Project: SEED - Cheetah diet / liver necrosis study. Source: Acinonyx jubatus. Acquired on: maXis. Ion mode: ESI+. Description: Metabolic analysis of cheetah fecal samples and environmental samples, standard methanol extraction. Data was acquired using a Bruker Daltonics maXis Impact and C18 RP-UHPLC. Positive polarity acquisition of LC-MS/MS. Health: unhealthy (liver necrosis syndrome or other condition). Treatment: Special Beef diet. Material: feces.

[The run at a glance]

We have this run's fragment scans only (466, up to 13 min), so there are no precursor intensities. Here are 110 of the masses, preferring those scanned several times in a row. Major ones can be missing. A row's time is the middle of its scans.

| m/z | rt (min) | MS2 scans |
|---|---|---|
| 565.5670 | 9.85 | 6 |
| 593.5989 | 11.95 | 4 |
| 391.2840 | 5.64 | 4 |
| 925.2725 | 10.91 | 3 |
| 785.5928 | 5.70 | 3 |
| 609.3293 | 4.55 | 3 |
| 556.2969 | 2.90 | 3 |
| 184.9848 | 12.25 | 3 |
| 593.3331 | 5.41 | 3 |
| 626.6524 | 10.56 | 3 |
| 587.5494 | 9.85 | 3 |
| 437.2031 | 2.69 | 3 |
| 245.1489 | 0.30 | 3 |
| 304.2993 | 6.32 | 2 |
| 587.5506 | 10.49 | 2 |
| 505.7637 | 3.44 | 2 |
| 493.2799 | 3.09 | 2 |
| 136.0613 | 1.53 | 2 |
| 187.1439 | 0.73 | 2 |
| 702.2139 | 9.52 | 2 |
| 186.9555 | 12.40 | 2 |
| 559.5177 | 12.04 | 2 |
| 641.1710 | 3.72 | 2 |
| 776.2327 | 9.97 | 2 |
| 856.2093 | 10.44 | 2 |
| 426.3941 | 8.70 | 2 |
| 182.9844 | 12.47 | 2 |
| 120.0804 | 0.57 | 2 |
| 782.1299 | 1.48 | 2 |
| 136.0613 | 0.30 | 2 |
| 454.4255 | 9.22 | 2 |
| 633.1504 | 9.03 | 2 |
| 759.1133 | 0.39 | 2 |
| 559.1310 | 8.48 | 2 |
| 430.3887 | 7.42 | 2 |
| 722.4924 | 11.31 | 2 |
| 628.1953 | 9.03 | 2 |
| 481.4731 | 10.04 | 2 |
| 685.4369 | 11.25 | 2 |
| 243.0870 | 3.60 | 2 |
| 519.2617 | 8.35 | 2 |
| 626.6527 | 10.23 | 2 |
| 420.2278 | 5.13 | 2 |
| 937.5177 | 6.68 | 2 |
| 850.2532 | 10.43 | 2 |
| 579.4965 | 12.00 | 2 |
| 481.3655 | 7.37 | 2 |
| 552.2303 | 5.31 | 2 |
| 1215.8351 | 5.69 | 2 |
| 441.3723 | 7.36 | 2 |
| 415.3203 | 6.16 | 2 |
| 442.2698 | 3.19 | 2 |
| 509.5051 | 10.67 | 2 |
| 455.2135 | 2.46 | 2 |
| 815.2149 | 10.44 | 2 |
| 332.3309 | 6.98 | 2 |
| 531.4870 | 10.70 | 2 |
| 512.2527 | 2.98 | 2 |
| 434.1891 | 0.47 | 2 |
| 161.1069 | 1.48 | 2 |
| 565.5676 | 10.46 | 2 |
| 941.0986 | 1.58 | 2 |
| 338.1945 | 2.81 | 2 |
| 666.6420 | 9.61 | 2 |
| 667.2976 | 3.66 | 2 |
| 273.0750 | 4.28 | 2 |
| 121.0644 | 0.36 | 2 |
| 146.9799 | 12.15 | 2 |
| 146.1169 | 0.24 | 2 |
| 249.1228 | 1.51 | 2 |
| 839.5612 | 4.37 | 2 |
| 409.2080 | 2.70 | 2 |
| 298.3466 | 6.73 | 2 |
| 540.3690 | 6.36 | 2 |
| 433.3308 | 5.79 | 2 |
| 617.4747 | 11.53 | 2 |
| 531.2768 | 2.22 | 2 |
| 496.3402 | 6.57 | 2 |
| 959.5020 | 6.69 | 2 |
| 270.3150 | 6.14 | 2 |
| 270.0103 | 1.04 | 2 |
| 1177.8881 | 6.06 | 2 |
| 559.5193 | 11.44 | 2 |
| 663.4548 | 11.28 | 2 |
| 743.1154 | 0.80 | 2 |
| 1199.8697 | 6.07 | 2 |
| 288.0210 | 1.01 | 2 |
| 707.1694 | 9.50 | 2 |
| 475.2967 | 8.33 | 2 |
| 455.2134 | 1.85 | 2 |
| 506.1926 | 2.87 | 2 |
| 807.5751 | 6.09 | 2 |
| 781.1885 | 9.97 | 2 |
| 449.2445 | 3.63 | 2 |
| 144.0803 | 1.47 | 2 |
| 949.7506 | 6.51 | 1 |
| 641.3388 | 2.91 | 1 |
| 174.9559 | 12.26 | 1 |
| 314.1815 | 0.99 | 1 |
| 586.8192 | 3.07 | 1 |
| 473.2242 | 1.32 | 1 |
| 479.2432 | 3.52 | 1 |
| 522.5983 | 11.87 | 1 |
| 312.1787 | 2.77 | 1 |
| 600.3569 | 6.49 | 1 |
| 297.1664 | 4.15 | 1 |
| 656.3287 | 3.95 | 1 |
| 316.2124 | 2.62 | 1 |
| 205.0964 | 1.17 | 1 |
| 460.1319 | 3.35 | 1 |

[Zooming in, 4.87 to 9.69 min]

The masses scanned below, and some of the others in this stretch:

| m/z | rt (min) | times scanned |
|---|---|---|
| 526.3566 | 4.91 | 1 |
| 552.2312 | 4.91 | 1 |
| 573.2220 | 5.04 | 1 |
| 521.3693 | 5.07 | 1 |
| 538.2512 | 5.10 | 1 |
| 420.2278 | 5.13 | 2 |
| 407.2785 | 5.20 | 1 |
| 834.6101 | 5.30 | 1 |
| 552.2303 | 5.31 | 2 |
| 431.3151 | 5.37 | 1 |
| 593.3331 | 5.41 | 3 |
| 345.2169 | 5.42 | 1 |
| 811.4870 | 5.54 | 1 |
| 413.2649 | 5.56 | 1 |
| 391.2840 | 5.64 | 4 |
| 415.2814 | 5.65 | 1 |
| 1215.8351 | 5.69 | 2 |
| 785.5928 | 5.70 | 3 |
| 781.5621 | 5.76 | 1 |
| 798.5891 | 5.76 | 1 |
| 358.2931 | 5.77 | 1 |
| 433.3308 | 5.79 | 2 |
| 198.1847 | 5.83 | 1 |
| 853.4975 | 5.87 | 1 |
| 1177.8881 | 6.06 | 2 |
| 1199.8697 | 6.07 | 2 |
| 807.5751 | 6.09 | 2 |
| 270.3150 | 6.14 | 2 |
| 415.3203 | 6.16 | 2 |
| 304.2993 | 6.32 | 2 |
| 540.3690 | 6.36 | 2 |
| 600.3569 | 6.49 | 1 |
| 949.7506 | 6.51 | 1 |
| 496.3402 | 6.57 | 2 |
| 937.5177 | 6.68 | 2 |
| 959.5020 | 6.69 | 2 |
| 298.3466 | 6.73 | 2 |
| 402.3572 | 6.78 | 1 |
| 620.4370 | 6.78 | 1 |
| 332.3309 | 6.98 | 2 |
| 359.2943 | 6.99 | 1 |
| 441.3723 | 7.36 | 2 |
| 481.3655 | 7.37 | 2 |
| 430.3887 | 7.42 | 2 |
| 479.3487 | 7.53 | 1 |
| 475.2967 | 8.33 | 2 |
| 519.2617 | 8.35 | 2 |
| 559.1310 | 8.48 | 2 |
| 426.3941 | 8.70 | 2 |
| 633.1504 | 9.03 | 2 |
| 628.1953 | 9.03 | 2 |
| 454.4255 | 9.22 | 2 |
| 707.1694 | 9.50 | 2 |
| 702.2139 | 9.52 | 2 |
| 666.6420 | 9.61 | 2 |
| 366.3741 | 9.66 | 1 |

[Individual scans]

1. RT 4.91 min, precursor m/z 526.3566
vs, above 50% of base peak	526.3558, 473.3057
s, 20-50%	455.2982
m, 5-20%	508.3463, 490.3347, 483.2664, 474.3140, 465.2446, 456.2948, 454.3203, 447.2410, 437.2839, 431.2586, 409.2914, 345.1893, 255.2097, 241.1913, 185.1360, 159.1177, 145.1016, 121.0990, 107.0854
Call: [M+H]+ of C29H51NO5S; a weak lead is CSCCC(NCCCC(C)C1CCC2C3C(O)CC4CC(O)CCC4(C)C3CC(O)C12C)C(=O)O or something close to it. Confidence 0.53.
Peak assignments:
107.0854 C8H11+
145.1016 C11H13+
185.1360 C11H21S+
255.2097 C19H27+
431.2586 C26H39O3S+
437.2839 C29H41OS+
455.2982 C29H43O2S+
456.2948 C28H42NO2S+
473.3057 C29H45O3S+ (2 H2O + NH3 lost)
474.3140 C29H46O3S+•
490.3347 C29H48NO3S+ (2 H2O lost)
508.3463 C29H50NO4S+ (H2O lost)
526.3558 precursor

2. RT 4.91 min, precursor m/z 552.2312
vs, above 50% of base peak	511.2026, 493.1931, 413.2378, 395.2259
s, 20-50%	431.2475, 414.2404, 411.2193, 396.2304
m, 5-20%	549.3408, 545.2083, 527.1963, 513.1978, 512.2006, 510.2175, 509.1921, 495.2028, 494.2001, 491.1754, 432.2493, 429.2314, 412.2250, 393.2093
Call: Ranked ion formulas (unconfirmed): C25H40NNaO9P+, score 0.21. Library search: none.

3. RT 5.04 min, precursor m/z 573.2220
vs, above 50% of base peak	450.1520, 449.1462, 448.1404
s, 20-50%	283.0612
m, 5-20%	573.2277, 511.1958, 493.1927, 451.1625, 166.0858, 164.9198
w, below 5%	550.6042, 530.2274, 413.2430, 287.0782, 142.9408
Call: Ranked ion formulas (unconfirmed): C32H33N2O8+, score 0.09. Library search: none.

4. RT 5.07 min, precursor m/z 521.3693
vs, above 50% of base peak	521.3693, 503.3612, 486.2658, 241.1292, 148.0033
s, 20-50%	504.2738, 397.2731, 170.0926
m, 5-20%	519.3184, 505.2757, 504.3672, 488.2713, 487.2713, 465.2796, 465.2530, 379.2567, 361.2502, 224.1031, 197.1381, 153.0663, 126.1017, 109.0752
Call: C28H49N4O5+; most likely C28H48N4O5 as [M+H]+. No structure assigned. Confidence 0.92.
Peak assignments:
109.0752 C6H9N2+
126.1017 C6H12N3+
153.0663 C7H9N2O2+
170.0926 C7H12N3O2+
197.1381 C9H17N4O+
224.1031 C10H14N3O3+
241.1292 C10H17N4O3+
379.2567 C21H35N2O4+
397.2731 C26H37O3+
503.3612 C28H47N4O4+ (H2O lost)
521.3693 precursor
Candidates for C28H48N4O5 [M+H]+, with the chance of each:
16% CCCCCCC(O)CC=CCCCCCCCC(=O)NCCC(=O)NC(Cc1cncn1C)C(=O)O (in silico)
84% none of these

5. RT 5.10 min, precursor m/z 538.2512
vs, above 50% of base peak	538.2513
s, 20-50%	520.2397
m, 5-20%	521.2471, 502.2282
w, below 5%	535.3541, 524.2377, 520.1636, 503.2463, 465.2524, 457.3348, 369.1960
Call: Tentative composition C30H34F2N3O4+. A better scan would help confirm this. Confidence 0.86.
Peak assignments:
465.2524 C28H34FN2O3+ (C2FNO lost)
502.2282 C30H30F2N3O2+ (2 H2O lost)
520.2397 C30H32F2N3O3+ (H2O lost)
521.2471 C30H33F2N3O3+•
524.2377 C29H32F2N3O4+ (CH2 lost)
538.2513 precursor
Candidates for C30H33F2N3O4 [M+H]+, with the chance of each:
26% CC(C)(O)c1ccc(CN2CCC(c3ccc4ncc(C5CCC(=O)NC5=O)cc4c3F)C(C)(O)C2)cc1F
6% Cc1cccc(C(F)F)c1Oc1ccc(C(C)(C)O)cc1-c1cn(C)c(=O)c2[nH]c(C(=O)NC(C)(C)C)cc12
3% Cc1cc(F)cc(C)c1Oc1ccc(C(C)(O)CF)cc1-c1cn(C)c(=O)c2[nH]c(C(=O)NC(C)(C)C)cc12
65% none of these

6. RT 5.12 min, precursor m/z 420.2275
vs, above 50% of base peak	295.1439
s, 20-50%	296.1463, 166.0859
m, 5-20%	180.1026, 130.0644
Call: Tentative composition C25H30N3O3+. Confidence 0.61.
Peak assignments:
130.0644 C9H8N+
166.0859 C9H12NO2+
180.1026 C10H14NO2+
295.1439 C18H19N2O2+

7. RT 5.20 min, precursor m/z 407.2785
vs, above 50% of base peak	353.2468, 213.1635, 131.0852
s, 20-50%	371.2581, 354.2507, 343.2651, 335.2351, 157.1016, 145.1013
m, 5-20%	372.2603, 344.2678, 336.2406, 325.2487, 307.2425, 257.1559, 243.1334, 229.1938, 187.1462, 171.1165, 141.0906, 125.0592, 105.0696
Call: C24H39O5+; most likely C24H38O5 as [M+H]+. No structure assigned. Confidence 0.87. Class: Steroids and steroid derivatives.
Peak assignments:
105.0696 C8H9+
125.0592 C7H9O2+
131.0852 C10H11+
141.0906 C8H13O2+
145.1013 C11H13+
157.1016 C12H13+
171.1165 C13H15+
187.1462 C14H19+
213.1635 C16H21+
229.1938 C17H25+
307.2425 C23H31+
335.2351 C24H31O+
353.2468 C24H33O2+ (3 H2O lost)
371.2581 C24H35O3+ (2 H2O lost)
Candidates for C24H38O5 [M+H]+, with the chance of each:
10% CC(CCC(=O)O)C1CCC2C3C(=CC(O)C12C)C1(C)CCC(O)CC1CC3O
6% 3alpha,12beta-Dihydroxy-11-oxo-5beta-cholan-24-oic Acid, CC(CCC(=O)O)C1CCC2C3CCC4CC(O)CCC4(C)C3C(=O)C(O)C12C
3% CC(CCC(=O)O)C1CCC2C3C(O)CC4CC(O)CCC4(C)C3C(=O)CC12C
81% none of these

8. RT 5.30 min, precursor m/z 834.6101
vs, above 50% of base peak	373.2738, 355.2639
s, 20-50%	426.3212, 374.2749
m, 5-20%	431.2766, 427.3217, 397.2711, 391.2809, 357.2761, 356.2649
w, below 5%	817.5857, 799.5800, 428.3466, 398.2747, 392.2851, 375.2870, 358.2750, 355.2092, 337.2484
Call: Composition C48H84NO10+; not identified further. Confidence 0.97. Class: Steroids and steroid derivatives.
Peak assignments:
355.2639 C24H35O2+
357.2761 C24H37O2+
358.2750 C23H36NO2+
373.2738 C24H37O3+
391.2809 C24H39O4+
397.2711 C26H37O3+
426.3212 C24H44NO5+
431.2766 C26H39O5+

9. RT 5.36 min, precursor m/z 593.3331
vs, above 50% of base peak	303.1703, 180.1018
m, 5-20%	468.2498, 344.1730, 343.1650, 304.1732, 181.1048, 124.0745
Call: [M+H]+ of C33H44N4O6; best candidate, uncertain: Urobilinogen, CCC1=C(C)C(Cc2[nH]c(Cc3[nH]c(CC4NC(=O)C(C)=C4CC)c(C)c3CCC(=O)O)c(CCC(=O)O)c2C)NC1=O. Confidence 0.65.
Peak assignments:
124.0745 C7H10NO+
180.1018 C10H14NO2+
303.1703 C17H23N2O3+
343.1650 C19H23N2O4+
344.1730 C22H22N3O+
Candidates for C33H44N4O6 [M+H]+, with the chance of each:
65% Urobilinogen, CCC1=C(C)C(Cc2[nH]c(Cc3[nH]c(CC4NC(=O)C(C)=C4CC)c(C)c3CCC(=O)O)c(CCC(=O)O)c2C)NC1=O
6% CCC1=C(C)C(Cc2[nH]c(Cc3[nH]c(CC4NC(=O)C(CC)=C4C)c(C)c3CCC(=O)O)c(CCC(=O)O)c2C)NC1=O
29% none of these

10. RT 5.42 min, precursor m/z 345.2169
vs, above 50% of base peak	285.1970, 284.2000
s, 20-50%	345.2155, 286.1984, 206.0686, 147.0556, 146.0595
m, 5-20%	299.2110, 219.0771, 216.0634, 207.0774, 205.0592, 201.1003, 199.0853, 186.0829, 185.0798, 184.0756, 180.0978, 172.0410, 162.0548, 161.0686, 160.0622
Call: C20H29N2O3+; most likely C20H28N2O3 as [M+H]+. No structure assigned. Confidence 0.84.
Peak assignments:
146.0595 C9H8NO+
147.0556 C8H7N2O+
160.0622 C9H8N2O+•
162.0548 C9H8NO2+
184.0756 C12H10NO+
199.0853 C12H11N2O+
201.1003 C12H13N2O+
205.0592 C10H9N2O3+
206.0686 C10H10N2O3+•
216.0634 C12H10NO3+
219.0771 C11H11N2O3+
284.2000 C19H26NO+ (CH3NO2 lost)
285.1970 C18H25N2O+ (C2H4O2 lost)
299.2110 C19H27N2O+ (CH2O2 lost)
345.2155 precursor

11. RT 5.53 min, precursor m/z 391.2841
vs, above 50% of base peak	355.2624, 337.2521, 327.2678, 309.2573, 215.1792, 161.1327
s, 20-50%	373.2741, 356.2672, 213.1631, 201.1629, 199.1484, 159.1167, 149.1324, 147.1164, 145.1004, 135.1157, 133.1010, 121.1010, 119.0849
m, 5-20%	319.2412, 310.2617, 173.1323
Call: Neutral formula C24H38O4 ([M+H]+); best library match 12-Ketolithocholic acid, SMILES CC(CCC(=O)O)C1CCC2C3CCC4CC(O)CCC4(C)C3CC(=O)C12C. (Steroids and steroid derivatives).
Peak assignments:
119.0849 C9H11+
121.1010 C9H13+
133.1010 C10H13+
135.1157 C10H15+
145.1004 C11H13+
147.1164 C11H15+
149.1324 C11H17+
159.1167 C12H15+
161.1327 C12H17+
173.1323 C13H17+
199.1484 C15H19+
201.1629 C15H21+
213.1631 C16H21+
215.1792 C16H23+
309.2573 C23H33+
319.2412 C24H31+
327.2678 C23H35O+ (CH2O2 + H2O lost)
337.2521 C24H33O+ (3 H2O lost)
355.2624 C24H35O2+ (2 H2O lost)
373.2741 C24H37O3+ (H2O lost)

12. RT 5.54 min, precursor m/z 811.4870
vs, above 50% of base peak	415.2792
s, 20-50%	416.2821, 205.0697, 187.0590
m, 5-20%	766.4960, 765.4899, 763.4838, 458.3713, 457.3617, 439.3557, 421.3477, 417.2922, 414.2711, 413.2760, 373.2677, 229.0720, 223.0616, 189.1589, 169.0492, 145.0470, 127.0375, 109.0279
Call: Composition C43H71O14+; not identified further. A better scan would help confirm this. Much of the strong signal is not assigned to this ion.

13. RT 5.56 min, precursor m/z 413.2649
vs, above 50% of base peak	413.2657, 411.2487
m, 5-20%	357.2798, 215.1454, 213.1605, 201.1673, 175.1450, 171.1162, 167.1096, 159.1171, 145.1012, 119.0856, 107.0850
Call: Comes out with scan 11, and together they fit one molecule, C24H38O4, as [M+H]+ there and [M+Na]+ here. The ion is then C24H38NaO4+.

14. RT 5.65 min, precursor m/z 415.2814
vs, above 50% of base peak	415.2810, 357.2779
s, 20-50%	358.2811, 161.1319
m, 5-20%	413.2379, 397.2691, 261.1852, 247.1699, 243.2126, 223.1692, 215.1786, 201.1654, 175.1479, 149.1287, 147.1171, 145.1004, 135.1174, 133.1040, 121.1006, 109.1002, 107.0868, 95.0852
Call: C24H40O4, seen as [M+Na]+. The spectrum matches ChenoDeoxyCholic acid, CC(CCC(=O)O)C1CCC2C3C(O)CC4CC(O)CCC4(C)C3CCC12C (MSI level 2). Ambiguous: Isodeoxycholic acid (CC(CCC(=O)O)C1CCC2C3C(O)CC4CCCCC4(C)C3CC(O)C12C) fits too.
Peak assignments:
95.0852 C7H11+
109.1002 C8H13+
121.1006 C9H13+
135.1174 C10H15+
145.1004 C11H13+
147.1171 C11H15+
161.1319 C12H17+
175.1479 C13H19+
215.1786 C16H23+
223.1692 C14H23O2+
247.1699 C16H23O2+
261.1852 C17H25O2+
397.2691 C24H38NaO3+ (H2O lost)
415.2810 precursor

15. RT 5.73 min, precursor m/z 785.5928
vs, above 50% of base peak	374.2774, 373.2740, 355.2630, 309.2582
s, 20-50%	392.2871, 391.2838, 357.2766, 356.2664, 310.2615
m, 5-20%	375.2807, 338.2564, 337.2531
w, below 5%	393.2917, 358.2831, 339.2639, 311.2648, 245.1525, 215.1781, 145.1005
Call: Elutes with scan 14, and the two masses fit one molecule, C24H40O4, as [M+Na]+ there and [2M+H]+ here. So this ion is probably C48H81O8+.
Peak assignments:
309.2582 C23H33+
337.2531 C24H33O+
355.2630 C24H35O2+
357.2766 C24H37O2+
373.2740 C24H37O3+
391.2838 C24H39O4+

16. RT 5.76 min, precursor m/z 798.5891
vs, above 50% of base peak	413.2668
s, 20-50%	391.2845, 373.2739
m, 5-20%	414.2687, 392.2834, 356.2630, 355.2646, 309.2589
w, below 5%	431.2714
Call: Tentative composition C48H80NO8+. Another ion of the same compound would help confirm this. Confidence 0.72.
Peak assignments:
309.2589 C23H33+
355.2646 C24H35O2+
373.2739 C24H37O3+
391.2845 C24H39O4+
413.2668 C26H37O4+

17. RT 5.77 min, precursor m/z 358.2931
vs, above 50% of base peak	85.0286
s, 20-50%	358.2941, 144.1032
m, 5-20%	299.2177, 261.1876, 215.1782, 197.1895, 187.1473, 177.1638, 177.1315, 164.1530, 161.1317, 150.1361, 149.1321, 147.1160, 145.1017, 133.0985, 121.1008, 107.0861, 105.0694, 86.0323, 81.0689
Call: Composition C20H40NO4+; not identified further. Confidence 0.96.
Peak assignments:
81.0689 C6H9+
85.0286 C4H5O2+
105.0694 C8H9+
107.0861 C8H11+
121.1008 C9H13+
145.1017 C11H13+
147.1160 C11H15+
149.1321 C11H17+
161.1317 C12H17+
177.1638 C13H21+
187.1473 C14H19+
197.1895 C13H25O+
358.2941 precursor

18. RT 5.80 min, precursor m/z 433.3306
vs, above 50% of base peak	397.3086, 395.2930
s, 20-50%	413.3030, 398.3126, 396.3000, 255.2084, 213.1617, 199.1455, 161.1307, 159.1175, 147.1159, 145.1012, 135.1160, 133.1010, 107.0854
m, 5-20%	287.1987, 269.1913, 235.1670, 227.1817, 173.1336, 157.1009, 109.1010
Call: Composition C27H45O4+; not identified further. Confidence 1.00. Class: Steroids and steroid derivatives.
Peak assignments:
107.0854 C8H11+
109.1010 C8H13+
133.1010 C10H13+
135.1160 C10H15+
145.1012 C11H13+
147.1159 C11H15+
157.1009 C12H13+
159.1175 C12H15+
213.1617 C16H21+
235.1670 C15H23O2+
255.2084 C19H27+
287.1987 C19H27O2+
396.3000 C27H40O2+•
397.3086 C27H41O2+ (2 H2O lost)

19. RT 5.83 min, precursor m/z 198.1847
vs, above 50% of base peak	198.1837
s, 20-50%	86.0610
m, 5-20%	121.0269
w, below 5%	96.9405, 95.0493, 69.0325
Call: [M+H]+ of C12H23NO; best candidate, uncertain: N-Octyl-2-pyrrolidone, CCCCCCCCN1CCCC1=O. Confidence 0.63.
Peak assignments:
69.0325 C4H5O+
86.0610 C4H8NO+
95.0493 C6H7O+
198.1837 precursor
Candidates for C12H23NO [M+H]+, with the chance of each:
63% N-Octyl-2-pyrrolidone, CCCCCCCCN1CCCC1=O
4% 1-(2-ethylhexyl)pyrrolidin-2-one, CCCCC(CC)CN1CCCC1=O
33% none of these

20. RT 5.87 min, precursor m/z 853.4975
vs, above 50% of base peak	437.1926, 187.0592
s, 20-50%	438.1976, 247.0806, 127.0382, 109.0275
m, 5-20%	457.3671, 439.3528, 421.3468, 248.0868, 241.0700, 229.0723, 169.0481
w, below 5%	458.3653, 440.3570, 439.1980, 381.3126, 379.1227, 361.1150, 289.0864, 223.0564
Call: C45H73O15+; most likely C45H72O15 as [M+H]+. No structure assigned. Confidence 0.94.
Peak assignments:
109.0275 C6H5O2+
127.0382 C6H7O3+
169.0481 C8H9O4+
187.0592 C8H11O5+
241.0700 C11H13O6+
247.0806 C10H15O7+
421.3468 C30H45O+
437.1926 C26H29O6+
439.3528 C30H47O2+
457.3671 C30H49O3+

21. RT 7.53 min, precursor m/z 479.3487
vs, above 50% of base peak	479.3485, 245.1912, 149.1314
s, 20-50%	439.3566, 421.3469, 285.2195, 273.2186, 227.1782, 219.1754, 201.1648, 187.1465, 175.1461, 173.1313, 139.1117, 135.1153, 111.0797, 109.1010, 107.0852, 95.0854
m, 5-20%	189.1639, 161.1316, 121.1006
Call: Fragments with one fitting formula: 161.1316 C12H17+, 121.1006 C9H13+, 109.1010 C8H13+, 107.0852 C8H11+, 95.0854 C7H11+. No confident formula. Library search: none.

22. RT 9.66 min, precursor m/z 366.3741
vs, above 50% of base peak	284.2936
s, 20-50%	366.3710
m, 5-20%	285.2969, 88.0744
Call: [M+H]+ of C24H47NO; probably N-cyclohexyloctadecanamide, CCCCCCCCCCCCCCCCCC(=O)NC1CCCCC1 or a near isomer. Confidence 0.78. Class: Fatty Acyls.
Peak assignments:
88.0744 C4H10NO+
284.2936 C18H38NO+ (C6H10 lost)
366.3710 precursor

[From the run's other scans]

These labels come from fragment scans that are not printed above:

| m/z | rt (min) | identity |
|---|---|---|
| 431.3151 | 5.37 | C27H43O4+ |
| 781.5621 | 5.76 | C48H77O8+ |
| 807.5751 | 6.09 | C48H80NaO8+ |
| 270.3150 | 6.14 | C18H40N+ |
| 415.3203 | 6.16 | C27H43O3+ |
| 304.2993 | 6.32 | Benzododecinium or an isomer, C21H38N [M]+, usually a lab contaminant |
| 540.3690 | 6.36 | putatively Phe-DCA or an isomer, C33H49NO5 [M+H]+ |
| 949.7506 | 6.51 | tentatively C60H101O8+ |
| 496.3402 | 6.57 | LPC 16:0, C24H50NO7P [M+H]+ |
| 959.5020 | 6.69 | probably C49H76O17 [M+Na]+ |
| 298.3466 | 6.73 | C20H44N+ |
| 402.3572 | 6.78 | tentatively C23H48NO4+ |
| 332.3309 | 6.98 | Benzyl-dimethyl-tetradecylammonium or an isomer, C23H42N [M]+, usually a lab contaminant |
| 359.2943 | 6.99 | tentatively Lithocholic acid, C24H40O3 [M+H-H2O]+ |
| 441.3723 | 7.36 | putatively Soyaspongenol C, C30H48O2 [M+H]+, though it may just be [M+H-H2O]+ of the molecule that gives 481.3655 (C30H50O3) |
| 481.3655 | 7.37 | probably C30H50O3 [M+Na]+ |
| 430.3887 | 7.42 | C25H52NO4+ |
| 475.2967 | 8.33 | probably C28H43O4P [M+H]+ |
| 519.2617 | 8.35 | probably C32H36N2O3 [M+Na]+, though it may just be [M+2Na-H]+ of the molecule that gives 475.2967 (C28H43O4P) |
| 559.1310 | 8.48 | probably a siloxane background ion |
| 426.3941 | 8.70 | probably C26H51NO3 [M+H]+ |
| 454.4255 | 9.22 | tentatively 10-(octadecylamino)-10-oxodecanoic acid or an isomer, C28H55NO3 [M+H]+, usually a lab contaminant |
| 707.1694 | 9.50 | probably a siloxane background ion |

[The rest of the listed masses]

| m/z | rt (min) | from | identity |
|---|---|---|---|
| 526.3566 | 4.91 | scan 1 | tentatively CSCCC(NCCCC(C)C1CCC2C3C(O)CC4CC(O)CCC4(C)C3CC(O)C12C)C(=O)O or an isomer, C29H51NO5S [M+H]+ |
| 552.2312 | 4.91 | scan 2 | no label |
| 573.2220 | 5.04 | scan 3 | no label |
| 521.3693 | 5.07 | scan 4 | probably C28H48N4O5 [M+H]+ |
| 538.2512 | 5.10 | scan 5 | tentatively C30H34F2N3O4+ |
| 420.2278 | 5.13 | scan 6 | tentatively C25H30N3O3+ |
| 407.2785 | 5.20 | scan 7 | probably C24H38O5 [M+H]+ |
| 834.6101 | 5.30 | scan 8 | C48H84NO10+ |
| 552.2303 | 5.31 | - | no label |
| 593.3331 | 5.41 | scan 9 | tentatively Urobilinogen, C33H44N4O6 [M+H]+ |
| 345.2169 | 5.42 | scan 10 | probably C20H28N2O3 [M+H]+ |
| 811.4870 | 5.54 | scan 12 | probably C43H71O14+ (the spectrum may be mixed) |
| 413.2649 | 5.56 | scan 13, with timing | probably [M+Na]+ of the molecule that gives 391.2840 (putatively 12-Ketolithocholic acid) |
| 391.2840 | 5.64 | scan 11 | putatively 12-Ketolithocholic acid, C24H38O4 [M+H]+ |
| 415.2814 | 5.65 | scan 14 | putatively ChenoDeoxyCholic acid or an isomer, C24H40O4 [M+Na]+ |
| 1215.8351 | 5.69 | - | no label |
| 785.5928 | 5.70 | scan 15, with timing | probably [2M+H]+ of the molecule that gives 415.2814 (putatively ChenoDeoxyCholic acid or an isomer) |
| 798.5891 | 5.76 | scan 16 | tentatively C48H80NO8+ |
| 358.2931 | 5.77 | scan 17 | C20H40NO4+ |
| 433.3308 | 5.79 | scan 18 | C27H45O4+ |
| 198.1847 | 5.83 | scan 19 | tentatively N-Octyl-2-pyrrolidone, C12H23NO [M+H]+, usually a lab contaminant |
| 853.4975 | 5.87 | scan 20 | probably C45H72O15 [M+H]+ |
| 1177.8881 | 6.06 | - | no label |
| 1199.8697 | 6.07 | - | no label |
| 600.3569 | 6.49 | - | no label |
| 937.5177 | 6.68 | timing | probably [M+H]+ of the molecule that gives 959.5020 (C49H76O17) |
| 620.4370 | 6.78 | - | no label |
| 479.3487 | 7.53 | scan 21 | no label |
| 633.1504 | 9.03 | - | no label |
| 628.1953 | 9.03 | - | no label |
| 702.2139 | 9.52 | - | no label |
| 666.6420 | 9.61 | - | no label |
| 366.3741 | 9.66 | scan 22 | likely N-cyclohexyloctadecanamide or an isomer, C24H47NO [M+H]+, usually a lab contaminant |

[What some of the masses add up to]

- At 5.64 min, 2 masses probably come from one molecule, putatively 12-Ketolithocholic acid (C24H38O4): 391.2840 [M+H]+ and 413.2649 [M+Na]+.
- At 5.65 min, 2 masses probably come from one molecule, putatively ChenoDeoxyCholic acid or an isomer (C24H40O4): 415.2814 [M+Na]+ and 785.5928 [2M+H]+.
- At 6.69 min, 2 masses probably come from one molecule, C49H76O17: 959.5020 [M+Na]+ and 937.5177 [M+H]+.